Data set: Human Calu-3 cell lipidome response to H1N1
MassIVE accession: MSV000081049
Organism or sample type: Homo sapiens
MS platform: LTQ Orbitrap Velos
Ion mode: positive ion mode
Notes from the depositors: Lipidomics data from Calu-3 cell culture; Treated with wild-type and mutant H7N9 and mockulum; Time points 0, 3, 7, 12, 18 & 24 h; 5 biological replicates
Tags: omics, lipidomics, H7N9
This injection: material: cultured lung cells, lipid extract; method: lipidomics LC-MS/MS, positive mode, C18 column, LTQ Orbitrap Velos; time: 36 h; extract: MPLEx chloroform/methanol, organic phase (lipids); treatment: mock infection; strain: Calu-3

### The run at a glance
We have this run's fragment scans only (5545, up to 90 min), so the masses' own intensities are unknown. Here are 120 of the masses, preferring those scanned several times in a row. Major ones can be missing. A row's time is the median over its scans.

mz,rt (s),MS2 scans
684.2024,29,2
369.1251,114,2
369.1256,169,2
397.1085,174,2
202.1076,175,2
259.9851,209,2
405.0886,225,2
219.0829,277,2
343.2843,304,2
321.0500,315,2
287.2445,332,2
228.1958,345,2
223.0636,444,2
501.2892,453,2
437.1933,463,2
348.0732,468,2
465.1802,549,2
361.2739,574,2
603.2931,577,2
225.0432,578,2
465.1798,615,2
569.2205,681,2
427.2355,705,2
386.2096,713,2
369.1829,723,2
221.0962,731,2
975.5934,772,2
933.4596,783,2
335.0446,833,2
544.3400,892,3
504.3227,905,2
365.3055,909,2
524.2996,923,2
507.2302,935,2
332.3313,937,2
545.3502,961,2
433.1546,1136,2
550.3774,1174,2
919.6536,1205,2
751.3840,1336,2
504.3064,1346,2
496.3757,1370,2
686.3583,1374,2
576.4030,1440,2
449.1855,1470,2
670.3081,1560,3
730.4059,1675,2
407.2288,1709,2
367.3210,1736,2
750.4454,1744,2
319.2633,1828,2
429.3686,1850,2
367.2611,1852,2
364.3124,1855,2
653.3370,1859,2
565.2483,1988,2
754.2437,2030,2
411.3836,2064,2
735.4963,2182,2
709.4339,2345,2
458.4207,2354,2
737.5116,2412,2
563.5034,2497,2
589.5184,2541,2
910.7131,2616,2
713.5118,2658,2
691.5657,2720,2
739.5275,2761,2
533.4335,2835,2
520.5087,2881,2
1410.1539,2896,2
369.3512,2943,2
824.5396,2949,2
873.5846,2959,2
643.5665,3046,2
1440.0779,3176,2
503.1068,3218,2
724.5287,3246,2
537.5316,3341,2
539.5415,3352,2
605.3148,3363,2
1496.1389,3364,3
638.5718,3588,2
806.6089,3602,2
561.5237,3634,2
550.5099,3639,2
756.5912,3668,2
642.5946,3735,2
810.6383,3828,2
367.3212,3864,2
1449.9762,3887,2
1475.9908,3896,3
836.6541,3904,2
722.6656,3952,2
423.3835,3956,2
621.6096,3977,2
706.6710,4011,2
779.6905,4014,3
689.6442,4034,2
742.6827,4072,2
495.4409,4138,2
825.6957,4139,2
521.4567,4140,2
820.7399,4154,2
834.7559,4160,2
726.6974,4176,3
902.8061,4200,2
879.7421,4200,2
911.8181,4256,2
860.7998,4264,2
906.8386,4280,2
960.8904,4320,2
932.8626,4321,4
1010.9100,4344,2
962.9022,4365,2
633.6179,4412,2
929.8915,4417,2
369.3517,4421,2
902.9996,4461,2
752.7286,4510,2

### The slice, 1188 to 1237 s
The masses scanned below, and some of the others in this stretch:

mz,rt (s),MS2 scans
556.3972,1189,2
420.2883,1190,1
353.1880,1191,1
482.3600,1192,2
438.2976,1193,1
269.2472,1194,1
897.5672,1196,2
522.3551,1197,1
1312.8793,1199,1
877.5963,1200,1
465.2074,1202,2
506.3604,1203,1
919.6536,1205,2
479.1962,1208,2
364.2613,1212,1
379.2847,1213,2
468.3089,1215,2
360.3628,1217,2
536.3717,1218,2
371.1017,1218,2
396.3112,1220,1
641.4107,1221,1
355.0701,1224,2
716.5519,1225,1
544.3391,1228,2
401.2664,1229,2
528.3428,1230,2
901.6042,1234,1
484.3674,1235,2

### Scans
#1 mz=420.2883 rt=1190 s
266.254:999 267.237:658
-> Ion formula probably C21H43NO5P+. This ion alone may not settle the call. Much of the strong signal is not assigned to this ion.

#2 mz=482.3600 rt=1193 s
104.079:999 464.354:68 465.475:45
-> Ion formula C24H53NO6P+; adduct and structure open. This scan alone may not settle the call. Much of the strong signal is not assigned to this ion.

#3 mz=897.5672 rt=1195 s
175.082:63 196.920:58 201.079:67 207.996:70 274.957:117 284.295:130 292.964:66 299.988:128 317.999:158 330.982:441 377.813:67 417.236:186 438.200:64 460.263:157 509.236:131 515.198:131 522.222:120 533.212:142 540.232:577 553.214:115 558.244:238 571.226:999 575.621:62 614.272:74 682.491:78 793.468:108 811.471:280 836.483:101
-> Ion formula probably C42H88N2NaO12P2+. This ion alone may not settle the call.

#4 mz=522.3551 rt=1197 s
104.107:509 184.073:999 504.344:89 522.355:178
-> lysophosphatidylcholine; LPC 18:1; C26H52NO7P; [M+H]+.
Fragment ions:
104.107 = C5H14NO+
184.073 = C5H15NO4P+
504.344 = C26H51NO6P+ (H2O lost)
522.355 = C26H53NO7P+ (precursor)

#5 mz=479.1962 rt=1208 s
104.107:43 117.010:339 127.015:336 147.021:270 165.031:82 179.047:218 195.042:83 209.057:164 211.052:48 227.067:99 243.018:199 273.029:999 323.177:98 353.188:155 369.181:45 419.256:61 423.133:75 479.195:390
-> C21H37O8P2+; most likely C21H36O8P2 as [M+H]+. No structure assigned.
Structure candidates for C21H36O8P2 [M+H]+, most likely first:
COP(=O)(OC)OCC1(CO)COP(Oc2ccc(C(C)(C)C)cc2C(C)(C)C)OC1 (in silico) (0.13)
not listed (0.87)
Fragment ions:
127.015 = C2H8O4P+
147.021 = C5H8O3P+
165.031 = C5H10O4P+
179.047 = C6H12O4P+
195.042 = C6H12O5P+
209.057 = C7H14O5P+
211.052 = C10H12O3P+
243.018 = C6H13O6P2+
273.029 = C7H15O7P2+
323.177 = C18H28O3P+ (C3H9O5P lost)
353.188 = C19H30O4P+ (C2H7O4P lost)
369.181 = C19H30O5P+ (C2H7O3P lost)
423.133 = C17H29O8P2+ (C4H8 lost)
479.195 = C21H37O8P2+ (precursor)

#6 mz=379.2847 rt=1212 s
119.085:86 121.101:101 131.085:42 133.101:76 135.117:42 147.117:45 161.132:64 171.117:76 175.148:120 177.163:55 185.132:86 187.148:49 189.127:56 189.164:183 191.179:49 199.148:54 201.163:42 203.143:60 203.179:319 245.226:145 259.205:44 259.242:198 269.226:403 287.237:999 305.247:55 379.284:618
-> C23H39O4+; most likely C23H38O4 as [M+H]+. No structure assigned. Likely class: Glycerolipids.
Fragment ions:
119.085 = C9H11+
121.101 = C9H13+
131.085 = C10H11+
133.101 = C10H13+
135.117 = C10H15+
147.117 = C11H15+
161.132 = C12H17+
171.117 = C13H15+
175.148 = C13H19+
177.163 = C13H21+
185.132 = C14H17+
187.148 = C14H19+ (C9H20O4 lost)
189.127 = C13H17O+ (C10H22O3 lost)
189.164 = C14H21+ (C9H18O4 lost)
191.179 = C14H23+ (C9H16O4 lost)
199.148 = C15H19+
201.163 = C15H21+ (C8H18O4 lost)
203.143 = C14H19O+ (C9H20O3 lost)
203.179 = C15H23+ (C8H16O4 lost)
245.226 = C18H29+ (C5H10O4 lost)
259.205 = C18H27O+ (C5H12O3 lost)
259.242 = C19H31+ (C4H8O4 lost)
269.226 = C20H29+
287.237 = C20H31O+ (C3H8O3 lost)
305.247 = C20H33O2+ (C3H6O2 lost)
379.284 = C23H39O4+ (precursor)

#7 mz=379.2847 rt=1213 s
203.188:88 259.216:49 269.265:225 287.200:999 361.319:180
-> Ion formula C23H39O4+; adduct and structure open. This scan alone may not settle the call. Much of the strong signal is not assigned to this ion.

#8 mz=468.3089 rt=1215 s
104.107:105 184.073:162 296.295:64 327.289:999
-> Ion formula C22H47NO7P+; adduct and structure open. Likely class: Glycerophospholipids.
Fragment ions:
104.107 = C5H14NO+
184.073 = C5H15NO4P+
296.295 = C19H38NO+ (C3H9O6P lost)
327.289 = C20H39O3+ (C2H8NO4P lost)

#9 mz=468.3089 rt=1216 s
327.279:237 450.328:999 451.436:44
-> Ion formula C22H47NO7P+; adduct and structure open. This scan alone may not settle the call. Much of the strong signal is not assigned to this ion.

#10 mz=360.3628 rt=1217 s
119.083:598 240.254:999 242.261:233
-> Ion formula probably C25H46N+.

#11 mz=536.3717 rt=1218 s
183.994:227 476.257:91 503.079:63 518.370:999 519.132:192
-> Ion formula C27H55NO7P+; adduct and structure open. This scan alone may not settle the call. Much of the strong signal is not assigned to this ion.

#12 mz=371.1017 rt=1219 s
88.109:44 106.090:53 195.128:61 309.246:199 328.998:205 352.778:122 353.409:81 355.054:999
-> Likely siloxane background ion. This scan alone may not settle the call.

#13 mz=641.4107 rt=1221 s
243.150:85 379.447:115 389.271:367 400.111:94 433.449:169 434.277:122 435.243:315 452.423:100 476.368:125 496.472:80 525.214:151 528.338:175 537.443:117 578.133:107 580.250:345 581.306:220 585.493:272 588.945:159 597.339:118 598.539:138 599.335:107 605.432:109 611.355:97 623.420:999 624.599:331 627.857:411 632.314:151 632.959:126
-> Ion formula probably C31H61O13+. This ion alone may not settle the call.

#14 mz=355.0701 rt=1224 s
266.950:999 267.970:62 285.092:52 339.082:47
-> Likely siloxane background ion. This scan alone may not settle the call.

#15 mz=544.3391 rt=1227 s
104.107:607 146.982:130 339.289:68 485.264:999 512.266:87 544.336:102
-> C26H52NO7P, seen as [M+Na]+: LPC 18:1. Class: lysophosphatidylcholine.
Fragment ions:
104.107 = C5H14NO+
146.982 = C2H5NaO4P+
339.289 = C21H39O3+
485.264 = C23H43NaO7P+ (C3H9N lost)
544.336 = C26H52NNaO7P+ (precursor)

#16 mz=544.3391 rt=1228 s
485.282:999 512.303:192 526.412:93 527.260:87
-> Ion formula C26H52NNaO7P+; adduct and structure open. This scan alone may not settle the call. Much of the strong signal is not assigned to this ion.

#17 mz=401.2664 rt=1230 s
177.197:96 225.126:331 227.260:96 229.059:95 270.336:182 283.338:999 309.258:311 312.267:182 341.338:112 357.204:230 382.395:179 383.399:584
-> Ion formula C23H38NaO4+; adduct and structure open. This ion alone may not settle the call.

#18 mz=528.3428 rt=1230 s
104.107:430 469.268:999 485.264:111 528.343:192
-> Ion formula C26H52NNaO6P+; adduct and structure open. Likely class: Glycerophospholipids.
Fragment ions:
104.107 = C5H14NO+
469.268 = C23H43NaO6P+ (C3H9N lost)
528.343 = C26H52NNaO6P+ (precursor)

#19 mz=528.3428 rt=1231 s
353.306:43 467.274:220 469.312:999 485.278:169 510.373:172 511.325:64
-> Ion formula C26H52NNaO6P+; adduct and structure open. This scan alone may not settle the call.

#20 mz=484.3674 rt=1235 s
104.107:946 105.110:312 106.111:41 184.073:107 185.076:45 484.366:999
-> Likely the lipid LPC O-16:0 (C24H52NO6P, [M+H]+). What was isolated is the M+2 isotope of that ion.

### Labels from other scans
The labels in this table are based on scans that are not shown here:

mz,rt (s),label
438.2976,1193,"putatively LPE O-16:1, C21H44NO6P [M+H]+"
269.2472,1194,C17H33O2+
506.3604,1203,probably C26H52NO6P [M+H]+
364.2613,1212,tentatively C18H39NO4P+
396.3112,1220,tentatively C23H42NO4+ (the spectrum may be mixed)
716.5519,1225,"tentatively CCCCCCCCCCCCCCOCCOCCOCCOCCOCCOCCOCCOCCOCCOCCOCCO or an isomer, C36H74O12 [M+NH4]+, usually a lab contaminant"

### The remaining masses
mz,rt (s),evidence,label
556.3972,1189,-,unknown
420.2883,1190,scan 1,tentatively C21H43NO5P+ (the spectrum may be mixed)
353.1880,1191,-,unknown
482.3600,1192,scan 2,probably C24H53NO6P+ (the spectrum may be mixed)
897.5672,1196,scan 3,tentatively C42H88N2NaO12P2+
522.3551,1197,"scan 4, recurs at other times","LPC 18:1, C26H52NO7P [M+H]+ (perhaps background, or a peak's tail)"
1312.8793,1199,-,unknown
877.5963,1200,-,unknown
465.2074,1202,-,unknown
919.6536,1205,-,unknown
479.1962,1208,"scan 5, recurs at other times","probably C21H36O8P2 [M+H]+ (perhaps background, or a peak's tail)"
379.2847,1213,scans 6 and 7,probably C23H38O4 [M+H]+
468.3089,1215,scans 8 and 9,C22H47NO7P+
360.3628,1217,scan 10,tentatively C25H46N+
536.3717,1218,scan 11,probably C27H55NO7P+ (the spectrum may be mixed)
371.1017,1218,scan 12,probably a siloxane background ion
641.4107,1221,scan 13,tentatively C31H61O13+
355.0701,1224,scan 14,probably a siloxane background ion
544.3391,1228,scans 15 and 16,"putatively LPC 18:1, C26H52NO7P [M+Na]+"
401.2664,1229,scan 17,probably C23H38NaO4+
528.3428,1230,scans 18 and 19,C26H52NNaO6P+
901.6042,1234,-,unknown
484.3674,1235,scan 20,perhaps an isotope peak of C24H53NO6P+